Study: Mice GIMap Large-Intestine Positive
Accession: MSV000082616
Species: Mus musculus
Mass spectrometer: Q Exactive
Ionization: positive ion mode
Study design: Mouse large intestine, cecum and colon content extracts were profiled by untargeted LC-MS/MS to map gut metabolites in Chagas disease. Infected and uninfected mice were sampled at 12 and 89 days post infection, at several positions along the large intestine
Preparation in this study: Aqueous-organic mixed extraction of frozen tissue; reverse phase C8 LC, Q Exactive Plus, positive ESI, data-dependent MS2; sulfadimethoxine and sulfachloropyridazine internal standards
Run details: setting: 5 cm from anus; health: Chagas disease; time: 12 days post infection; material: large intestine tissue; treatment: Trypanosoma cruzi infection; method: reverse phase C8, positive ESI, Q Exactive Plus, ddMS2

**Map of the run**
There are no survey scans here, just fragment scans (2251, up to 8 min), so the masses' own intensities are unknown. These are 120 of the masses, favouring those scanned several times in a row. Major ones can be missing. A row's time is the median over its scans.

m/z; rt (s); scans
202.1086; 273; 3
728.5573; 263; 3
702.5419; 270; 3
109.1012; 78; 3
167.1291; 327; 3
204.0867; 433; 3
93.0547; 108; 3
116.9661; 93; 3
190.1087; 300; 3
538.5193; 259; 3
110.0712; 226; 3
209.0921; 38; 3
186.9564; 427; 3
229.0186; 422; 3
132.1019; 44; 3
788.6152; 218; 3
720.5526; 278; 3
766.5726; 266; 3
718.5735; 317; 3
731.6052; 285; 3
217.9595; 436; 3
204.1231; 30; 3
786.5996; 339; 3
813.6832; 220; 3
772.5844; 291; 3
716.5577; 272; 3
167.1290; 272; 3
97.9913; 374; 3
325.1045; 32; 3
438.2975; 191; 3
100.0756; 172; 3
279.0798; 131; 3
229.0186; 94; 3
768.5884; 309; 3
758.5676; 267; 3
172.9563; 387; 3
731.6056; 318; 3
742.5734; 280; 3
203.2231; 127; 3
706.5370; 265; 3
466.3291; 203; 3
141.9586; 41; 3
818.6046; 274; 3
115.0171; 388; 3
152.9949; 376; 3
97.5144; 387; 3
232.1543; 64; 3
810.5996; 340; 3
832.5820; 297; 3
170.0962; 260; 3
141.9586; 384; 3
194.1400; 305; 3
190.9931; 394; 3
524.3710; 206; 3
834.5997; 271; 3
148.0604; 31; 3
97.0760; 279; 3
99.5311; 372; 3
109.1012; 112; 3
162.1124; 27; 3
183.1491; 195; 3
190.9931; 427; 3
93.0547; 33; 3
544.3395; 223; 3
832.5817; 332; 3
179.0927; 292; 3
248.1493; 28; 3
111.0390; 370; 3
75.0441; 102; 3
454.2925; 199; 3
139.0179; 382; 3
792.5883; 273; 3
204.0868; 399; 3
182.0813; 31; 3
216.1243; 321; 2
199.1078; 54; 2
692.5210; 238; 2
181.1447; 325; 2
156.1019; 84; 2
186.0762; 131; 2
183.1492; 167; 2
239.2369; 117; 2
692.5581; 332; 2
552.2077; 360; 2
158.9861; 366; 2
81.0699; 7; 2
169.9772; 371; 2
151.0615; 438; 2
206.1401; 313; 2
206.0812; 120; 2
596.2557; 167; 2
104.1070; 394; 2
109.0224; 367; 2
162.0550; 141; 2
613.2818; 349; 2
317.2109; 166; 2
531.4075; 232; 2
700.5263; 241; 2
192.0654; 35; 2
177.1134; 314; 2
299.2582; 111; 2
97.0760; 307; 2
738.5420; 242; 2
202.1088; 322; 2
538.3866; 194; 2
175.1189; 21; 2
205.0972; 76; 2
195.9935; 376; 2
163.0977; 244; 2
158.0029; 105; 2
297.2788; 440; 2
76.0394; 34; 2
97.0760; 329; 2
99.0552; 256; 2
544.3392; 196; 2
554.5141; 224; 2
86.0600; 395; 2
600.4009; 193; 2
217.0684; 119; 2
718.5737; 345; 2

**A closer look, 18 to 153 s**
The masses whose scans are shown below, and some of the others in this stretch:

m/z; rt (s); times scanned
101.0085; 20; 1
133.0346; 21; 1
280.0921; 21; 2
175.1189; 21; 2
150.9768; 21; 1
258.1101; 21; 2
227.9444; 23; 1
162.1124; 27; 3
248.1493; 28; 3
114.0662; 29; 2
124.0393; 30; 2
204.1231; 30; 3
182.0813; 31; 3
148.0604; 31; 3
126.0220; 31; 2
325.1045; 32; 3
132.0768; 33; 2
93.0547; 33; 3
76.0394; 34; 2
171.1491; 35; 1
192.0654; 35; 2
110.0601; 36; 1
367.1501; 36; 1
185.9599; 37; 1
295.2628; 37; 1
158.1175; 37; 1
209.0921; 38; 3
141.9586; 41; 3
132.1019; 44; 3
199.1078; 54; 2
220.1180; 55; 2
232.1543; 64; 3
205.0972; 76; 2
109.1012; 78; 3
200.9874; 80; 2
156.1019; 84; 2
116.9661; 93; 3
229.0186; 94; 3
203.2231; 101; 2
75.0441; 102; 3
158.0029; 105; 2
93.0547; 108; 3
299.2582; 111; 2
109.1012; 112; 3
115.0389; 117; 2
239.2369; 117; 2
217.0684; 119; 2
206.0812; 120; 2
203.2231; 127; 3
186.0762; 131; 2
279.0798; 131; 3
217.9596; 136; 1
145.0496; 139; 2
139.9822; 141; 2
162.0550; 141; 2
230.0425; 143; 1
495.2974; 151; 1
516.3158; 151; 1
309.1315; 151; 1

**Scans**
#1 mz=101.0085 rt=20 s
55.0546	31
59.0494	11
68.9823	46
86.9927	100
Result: Likely magnesium adduct ion: MgC2H5O3+. Confidence 0.97.

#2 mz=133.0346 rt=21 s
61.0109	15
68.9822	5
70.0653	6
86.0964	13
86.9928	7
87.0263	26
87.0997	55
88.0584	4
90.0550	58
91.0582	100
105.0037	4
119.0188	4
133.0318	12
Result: No formula scored well. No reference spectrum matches.

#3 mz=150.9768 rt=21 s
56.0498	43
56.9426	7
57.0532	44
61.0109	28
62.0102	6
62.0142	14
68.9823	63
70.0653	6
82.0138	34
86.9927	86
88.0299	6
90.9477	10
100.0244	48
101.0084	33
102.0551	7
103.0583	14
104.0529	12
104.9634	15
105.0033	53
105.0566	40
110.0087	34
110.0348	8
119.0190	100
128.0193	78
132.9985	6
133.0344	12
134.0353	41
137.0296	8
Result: No formula scored well. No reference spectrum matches.

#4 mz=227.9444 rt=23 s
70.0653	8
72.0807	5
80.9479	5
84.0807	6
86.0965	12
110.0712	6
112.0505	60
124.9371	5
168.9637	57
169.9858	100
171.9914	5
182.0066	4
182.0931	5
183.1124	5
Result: No formula scored well. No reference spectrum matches.

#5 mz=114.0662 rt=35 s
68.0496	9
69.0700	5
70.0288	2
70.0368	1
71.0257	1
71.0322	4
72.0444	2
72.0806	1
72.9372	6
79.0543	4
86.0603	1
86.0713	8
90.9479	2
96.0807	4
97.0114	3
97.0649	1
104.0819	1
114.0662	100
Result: Composition C4H8N3O+; not identified further.

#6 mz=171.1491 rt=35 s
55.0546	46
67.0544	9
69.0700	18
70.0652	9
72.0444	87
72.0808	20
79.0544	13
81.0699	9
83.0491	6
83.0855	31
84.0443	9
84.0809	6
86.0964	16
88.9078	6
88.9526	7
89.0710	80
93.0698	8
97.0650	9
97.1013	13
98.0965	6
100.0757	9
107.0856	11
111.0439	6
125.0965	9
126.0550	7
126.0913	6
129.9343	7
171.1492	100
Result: Ion C9H19N2O+, likely [M+H]+ of C9H18N2O; structure open. Confidence 0.88.
Possible structures for C9H18N2O [M+H]+ (probability):
- 3-Cyclohexyl-1,1-dimethylurea, CN(C)C(=O)NC1CCCCC1 (0.22)
- not listed (0.78)
Peak assignments:
- m/z 55.0546 C4H7+
- m/z 67.0544 C5H7+
- m/z 69.0700 C5H9+
- m/z 70.0652 C4H8N+
- m/z 72.0444 C3H6NO+
- m/z 72.0808 C4H10N+
- m/z 79.0544 C6H7+
- m/z 81.0699 C6H9+
- m/z 83.0491 C5H7O+
- m/z 83.0855 C6H11+
- m/z 84.0443 C4H6NO+
- m/z 84.0809 C5H10N+
- m/z 86.0964 C5H12N+
- m/z 89.0710 C3H9N2O+
- m/z 93.0698 C7H9+
- m/z 97.0650 C6H9O+
- m/z 97.1013 C7H13+
- m/z 98.0965 C6H12N+
- m/z 100.0757 C5H10NO+
- m/z 107.0856 C8H11+
- m/z 125.0965 C8H13O+
- m/z 126.0913 C7H12NO+
- m/z 171.1492 C9H19N2O+ (precursor)

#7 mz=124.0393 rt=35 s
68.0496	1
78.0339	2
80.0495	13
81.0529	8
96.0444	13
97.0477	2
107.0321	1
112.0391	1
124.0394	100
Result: [M+H]+ of C6H5NO2; a weak lead is nicotinic acid, O=C(O)c1cccnc1 or something close to it. Confidence 0.68.
Possible structures for C6H5NO2 [M+H]+ (probability):
- nicotinic acid, O=C(O)c1cccnc1 (0.43)
- not listed (0.57)
Peak assignments:
- m/z 68.0496 C4H6N+
- m/z 78.0339 C5H4N+
- m/z 80.0495 C5H6N+
- m/z 96.0444 C5H6NO+
- m/z 124.0394 C6H6NO2+ (precursor)

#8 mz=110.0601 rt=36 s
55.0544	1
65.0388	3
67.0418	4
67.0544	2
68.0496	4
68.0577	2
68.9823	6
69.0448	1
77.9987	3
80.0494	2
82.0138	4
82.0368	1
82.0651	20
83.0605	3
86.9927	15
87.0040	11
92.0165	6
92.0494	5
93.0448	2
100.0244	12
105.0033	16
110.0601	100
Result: Composition C6H8NO+; not identified further. A better scan would help confirm this.

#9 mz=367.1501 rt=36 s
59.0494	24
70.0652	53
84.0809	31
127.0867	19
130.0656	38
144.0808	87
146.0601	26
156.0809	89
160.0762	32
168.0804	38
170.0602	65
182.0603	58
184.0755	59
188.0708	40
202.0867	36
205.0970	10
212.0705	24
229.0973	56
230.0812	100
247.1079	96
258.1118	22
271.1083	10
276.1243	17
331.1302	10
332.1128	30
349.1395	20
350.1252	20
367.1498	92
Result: Neutral losses: H2O to 349.1395, H2O + NH3 to 332.1128, C6H10O5 to 205.0970. Candidate ion formulas, none certain: C17H23N2O7+ 0.92. If right, neutral C17H22N2O7, [M+H]+. Assuming C17H23N2O7+: peaks explained: 349.1395 C17H21N2O6+, 332.1128 C17H18NO6+, 271.1083 C15H15N2O3+, 258.1118 C15H16NO3+, 247.1079 C13H15N2O3+, 230.0812 C13H12NO3+, 229.0973 C13H13N2O2+, 205.0970 C11H13N2O2+, 202.0867 C12H12NO2+, 188.0708 C11H10NO2+, 184.0755 C12H10NO+, 182.0603 C12H8NO+, 170.0602 C11H8NO+, 168.0804 C12H10N+, 160.0762 C10H10NO+, 156.0809 C11H10N+, 146.0601 C9H8NO+, 144.0808 C10H10N+, 130.0656 C9H8N+, 127.0867 C6H11N2O+, 84.0809 C5H10N+, 70.0652 C4H8N+, 59.0494 C3H7O+. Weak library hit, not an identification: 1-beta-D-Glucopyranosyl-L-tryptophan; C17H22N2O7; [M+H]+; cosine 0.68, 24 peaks.

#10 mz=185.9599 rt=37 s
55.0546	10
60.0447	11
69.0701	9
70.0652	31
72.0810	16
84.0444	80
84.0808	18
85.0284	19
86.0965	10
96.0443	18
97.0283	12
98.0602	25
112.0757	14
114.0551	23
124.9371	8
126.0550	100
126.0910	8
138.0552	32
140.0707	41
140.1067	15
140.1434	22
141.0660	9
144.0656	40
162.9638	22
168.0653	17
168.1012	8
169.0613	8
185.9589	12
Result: No formula scored well. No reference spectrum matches.

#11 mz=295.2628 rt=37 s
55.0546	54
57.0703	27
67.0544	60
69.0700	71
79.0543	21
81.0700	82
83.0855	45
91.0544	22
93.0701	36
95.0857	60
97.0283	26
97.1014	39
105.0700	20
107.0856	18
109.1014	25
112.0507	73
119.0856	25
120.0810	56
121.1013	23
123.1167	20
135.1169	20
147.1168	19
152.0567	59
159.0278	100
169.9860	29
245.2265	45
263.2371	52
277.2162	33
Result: Neutral losses: CH4O to 263.2371. Small ions: 135.1169 C10H15+, 123.1167 C9H15+, 121.1013 C9H13+, 109.1014 C8H13+, 107.0856 C8H11+, 97.1014 C7H13+, 97.0283 C5H5O2+, 95.0857 C7H11+, 93.0701 C7H9+, 91.0544 C7H7+, 83.0855 C6H11+, 81.0700 C6H9+, 79.0543 C6H7+, 69.0700 C5H9+, 67.0544 C5H7+, 57.0703 C4H9+, 55.0546 C4H7+. Commonly read as 91.0544 (benzyl or tropylium), though other structures fit. No formula scored well. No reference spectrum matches.

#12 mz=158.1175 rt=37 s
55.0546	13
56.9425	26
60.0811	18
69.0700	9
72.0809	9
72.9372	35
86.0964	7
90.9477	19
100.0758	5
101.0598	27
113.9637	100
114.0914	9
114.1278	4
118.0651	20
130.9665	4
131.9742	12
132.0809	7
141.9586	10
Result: Tentative composition C8H16NO2+. Some main peaks are unassigned, so the spectrum may be mixed.

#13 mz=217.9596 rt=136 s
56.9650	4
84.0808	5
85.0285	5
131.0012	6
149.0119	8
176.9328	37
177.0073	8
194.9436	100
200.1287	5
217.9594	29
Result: Likely salt cluster ion: C4H7NO3NaK2+. Confidence 0.97.

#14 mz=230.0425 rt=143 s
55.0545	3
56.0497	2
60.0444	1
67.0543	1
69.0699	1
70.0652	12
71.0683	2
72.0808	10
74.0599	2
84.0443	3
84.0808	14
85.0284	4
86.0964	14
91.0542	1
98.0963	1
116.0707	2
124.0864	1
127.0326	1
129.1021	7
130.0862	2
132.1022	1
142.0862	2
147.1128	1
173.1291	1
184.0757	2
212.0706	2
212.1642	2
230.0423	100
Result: Tentative composition C10H9NNaO4+. Another ion of the same compound would help confirm this.

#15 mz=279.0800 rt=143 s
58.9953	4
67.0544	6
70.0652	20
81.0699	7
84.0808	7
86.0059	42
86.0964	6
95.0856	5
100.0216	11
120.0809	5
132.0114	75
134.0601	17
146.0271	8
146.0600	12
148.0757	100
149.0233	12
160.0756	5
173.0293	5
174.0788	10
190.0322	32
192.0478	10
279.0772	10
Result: Likely O=C(O)C1CSC(Cc2c[nH]c3ccc(O)cc23)N1 (C13H14N2O3S, [M+H]+). Confidence 0.72. Class: Carboxylic acids and derivatives.
Possible structures for C13H14N2O3S [M+H]+ (probability):
- O=C(O)C1CSC(Cc2c[nH]c3ccc(O)cc23)N1 (0.72)
- not listed (0.28)
Peak assignments:
- m/z 58.9953 C2H3S+
- m/z 67.0544 C5H7+
- m/z 70.0652 C4H8N+
- m/z 81.0699 C6H9+
- m/z 84.0808 C5H10N+
- m/z 86.0059 C3H4NS+
- m/z 95.0856 C7H11+
- m/z 100.0216 C4H6NS+
- m/z 120.0809 C8H10N+
- m/z 132.0114 C4H6NO2S+
- m/z 134.0601 C8H8NO+
- m/z 146.0271 C5H8NO2S+
- m/z 146.0600 C9H8NO+
- m/z 148.0757 C9H10NO+
- m/z 149.0233 C8H5O3+
- m/z 160.0756 C10H10NO+
- m/z 174.0788 C10H10N2O+•
- m/z 190.0322 C10H8NOS+
- m/z 192.0478 C10H10NOS+
- m/z 279.0772 C13H15N2O3S+ (precursor)

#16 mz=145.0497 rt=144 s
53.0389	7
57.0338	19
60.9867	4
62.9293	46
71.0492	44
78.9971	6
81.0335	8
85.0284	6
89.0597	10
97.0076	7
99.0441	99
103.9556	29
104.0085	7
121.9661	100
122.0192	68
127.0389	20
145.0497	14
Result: Composition C6H9O4+; not identified further. Some main peaks are unassigned, so the spectrum may be mixed.

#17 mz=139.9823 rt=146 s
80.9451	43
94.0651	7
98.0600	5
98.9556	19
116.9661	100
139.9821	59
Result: Reads as inorganic or metal-containing ion. Confidence 0.80.

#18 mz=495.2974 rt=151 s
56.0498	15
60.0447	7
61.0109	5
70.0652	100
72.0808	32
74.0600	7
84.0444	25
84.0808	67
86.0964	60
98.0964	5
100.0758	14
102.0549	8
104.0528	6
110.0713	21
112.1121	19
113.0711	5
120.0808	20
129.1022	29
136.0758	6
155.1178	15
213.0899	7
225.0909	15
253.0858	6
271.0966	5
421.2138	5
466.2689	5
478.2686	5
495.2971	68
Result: Ion C28H39N4O4+, likely [M+H]+ of C28H38N4O4; structure open. Confidence 0.79.
Possible structures for C28H38N4O4 [M+H]+ (probability):
- O=C1CC2NCCCNCCCCN(CCCN1)C(=O)CCc1ccc(O)c(c1)Oc1ccc2cc1 (in silico) (0.17)
- not listed (0.83)
Peak assignments:
- m/z 56.0498 C3H6N+
- m/z 60.0447 C2H6NO+
- m/z 70.0652 C4H8N+
- m/z 72.0808 C4H10N+
- m/z 74.0600 C3H8NO+
- m/z 84.0444 C4H6NO+
- m/z 84.0808 C5H10N+
- m/z 86.0964 C5H12N+
- m/z 98.0964 C6H12N+
- m/z 100.0758 C5H10NO+
- m/z 102.0549 C4H8NO2+
- m/z 110.0713 C5H8N3+
- m/z 112.1121 C7H14N+
- m/z 113.0711 C5H9N2O+
- m/z 120.0808 C8H10N+
- m/z 129.1022 C6H13N2O+
- m/z 136.0758 C8H10NO+
- m/z 155.1178 C8H15N2O+
- m/z 225.0909 C15H13O2+
- m/z 253.0858 C16H13O3+
- m/z 271.0966 C16H15O4+
- m/z 421.2138 C25H29N2O4+
- m/z 466.2689 C27H36N3O4+
- m/z 478.2686 C28H36N3O4+
- m/z 495.2971 C28H39N4O4+ (precursor)

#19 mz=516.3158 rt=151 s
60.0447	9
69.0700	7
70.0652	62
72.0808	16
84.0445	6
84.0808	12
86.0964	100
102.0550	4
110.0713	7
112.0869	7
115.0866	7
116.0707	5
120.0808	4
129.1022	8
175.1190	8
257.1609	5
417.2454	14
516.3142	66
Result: Ion C22H42N7O7+, likely [M+H]+ of C22H41N7O7; structure open. Confidence 0.83.
Peak assignments:
- m/z 60.0447 C2H6NO+
- m/z 69.0700 C5H9+
- m/z 70.0652 C4H8N+
- m/z 72.0808 C4H10N+
- m/z 84.0445 C4H6NO+
- m/z 84.0808 C5H10N+
- m/z 86.0964 C5H12N+
- m/z 102.0550 C4H8NO2+
- m/z 110.0713 C5H8N3+
- m/z 112.0869 C5H10N3+
- m/z 115.0866 C5H11N2O+
- m/z 116.0707 C5H10NO2+
- m/z 120.0808 C8H10N+
- m/z 129.1022 C6H13N2O+
- m/z 175.1190 C6H15N4O2+
- m/z 257.1609 C11H21N4O3+
- m/z 417.2454 C17H33N6O6+
- m/z 516.3142 C22H42N7O7+ (precursor)

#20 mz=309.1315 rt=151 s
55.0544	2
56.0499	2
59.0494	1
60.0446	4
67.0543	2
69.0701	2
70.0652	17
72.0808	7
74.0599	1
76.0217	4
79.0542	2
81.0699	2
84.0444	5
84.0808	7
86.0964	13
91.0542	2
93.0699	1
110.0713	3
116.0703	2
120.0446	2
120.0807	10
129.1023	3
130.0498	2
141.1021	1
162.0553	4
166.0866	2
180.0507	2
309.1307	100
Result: Small ions: 166.0866 C9H12NO2+, 141.1021 C7H13N2O+, 130.0498 C5H8NO3+, 129.1023 C6H13N2O+, 120.0807 C8H10N+, 116.0703 C5H10NO2+, 110.0713 C5H8N3+, 93.0699 C7H9+, 91.0542 C7H7+, 86.0964 C5H12N+, 84.0808 C5H10N+, 84.0444 C4H6NO+, 81.0699 C6H9+, 79.0542 C6H7+, 74.0599 C3H8NO+, 72.0808 C4H10N+, 70.0652 C4H8N+, 69.0701 C5H9+, 67.0543 C5H7+, 60.0446 C2H6NO+, 59.0494 C3H7O+, 56.0499 C3H6N+, 55.0544 C4H7+. Commonly read as 120.0807 (phenylalanine immonium), 110.0713 (histidine immonium), 86.0964 (leucine or isoleucine immonium), though other structures fit. No formula scored well. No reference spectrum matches.

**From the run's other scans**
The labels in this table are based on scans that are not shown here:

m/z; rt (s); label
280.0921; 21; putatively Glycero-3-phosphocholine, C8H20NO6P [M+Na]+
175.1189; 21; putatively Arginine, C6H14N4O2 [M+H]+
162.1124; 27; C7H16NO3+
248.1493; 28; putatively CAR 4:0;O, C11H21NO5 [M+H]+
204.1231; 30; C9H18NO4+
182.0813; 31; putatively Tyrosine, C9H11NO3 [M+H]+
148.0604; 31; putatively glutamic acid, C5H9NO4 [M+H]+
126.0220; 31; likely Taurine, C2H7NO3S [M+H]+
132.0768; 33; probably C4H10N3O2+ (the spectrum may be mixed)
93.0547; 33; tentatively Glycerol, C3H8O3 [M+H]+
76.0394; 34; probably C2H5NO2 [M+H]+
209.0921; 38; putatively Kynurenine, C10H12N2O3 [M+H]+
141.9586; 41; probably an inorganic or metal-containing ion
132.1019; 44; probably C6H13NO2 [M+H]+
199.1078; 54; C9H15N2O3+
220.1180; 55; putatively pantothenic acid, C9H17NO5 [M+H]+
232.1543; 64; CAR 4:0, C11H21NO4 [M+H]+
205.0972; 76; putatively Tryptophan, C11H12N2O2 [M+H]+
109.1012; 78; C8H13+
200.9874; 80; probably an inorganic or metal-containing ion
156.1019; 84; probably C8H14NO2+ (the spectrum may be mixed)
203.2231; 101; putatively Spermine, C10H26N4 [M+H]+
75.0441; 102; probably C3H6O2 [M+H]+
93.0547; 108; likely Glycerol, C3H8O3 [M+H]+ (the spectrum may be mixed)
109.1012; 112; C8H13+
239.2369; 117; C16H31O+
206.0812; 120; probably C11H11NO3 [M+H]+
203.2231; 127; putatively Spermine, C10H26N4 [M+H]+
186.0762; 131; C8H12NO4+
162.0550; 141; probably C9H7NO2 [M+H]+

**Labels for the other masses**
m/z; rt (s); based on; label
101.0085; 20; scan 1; probably a magnesium adduct ion
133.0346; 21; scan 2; unlabelled
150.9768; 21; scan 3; unlabelled
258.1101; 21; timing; probably [M+H]+ of the molecule that gives 280.0921 (putatively Glycero-3-phosphocholine)
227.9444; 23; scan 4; unlabelled
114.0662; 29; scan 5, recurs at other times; probably C4H8N3O+ (perhaps background, or a peak's tail)
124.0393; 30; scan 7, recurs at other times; tentatively nicotinic acid or an isomer, C6H5NO2 [M+H]+ (perhaps background, or a peak's tail)
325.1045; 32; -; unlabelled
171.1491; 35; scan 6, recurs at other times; probably C9H18N2O [M+H]+ (perhaps background, or a peak's tail)
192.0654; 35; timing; probably [M+H-NH3]+ of the molecule that gives 209.0921 (putatively Kynurenine)
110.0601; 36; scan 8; probably C6H8NO+
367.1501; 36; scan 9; unlabelled
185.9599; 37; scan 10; unlabelled
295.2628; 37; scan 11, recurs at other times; unlabelled (perhaps background, or a peak's tail)
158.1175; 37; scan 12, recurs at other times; tentatively C8H16NO2+ (the spectrum may be mixed) (perhaps background, or a peak's tail)
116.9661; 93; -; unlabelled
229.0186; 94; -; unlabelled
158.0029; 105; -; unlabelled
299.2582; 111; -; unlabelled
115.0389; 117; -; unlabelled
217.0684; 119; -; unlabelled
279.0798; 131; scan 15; likely O=C(O)C1CSC(Cc2c[nH]c3ccc(O)cc23)N1, C13H14N2O3S [M+H]+
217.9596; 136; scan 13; probably a salt cluster ion
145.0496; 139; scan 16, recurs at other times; probably C6H9O4+ (the spectrum may be mixed) (perhaps background, or a peak's tail)
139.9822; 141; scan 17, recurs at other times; probably an inorganic or metal-containing ion (perhaps background, or a peak's tail)
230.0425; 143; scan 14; tentatively C10H9NNaO4+
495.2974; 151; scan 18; probably C28H38N4O4 [M+H]+
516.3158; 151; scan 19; probably C22H41N7O7 [M+H]+
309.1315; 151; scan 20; unlabelled

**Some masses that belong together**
- At 21 s, 2 masses probably come from one molecule, putatively Glycero-3-phosphocholine (C8H20NO6P): 280.0921 [M+Na]+ and 258.1101 [M+H]+.
- At 38 s, 2 masses probably come from one molecule, putatively Kynurenine (C10H12N2O3): 209.0921 [M+H]+ and 192.0654 [M+H-NH3]+.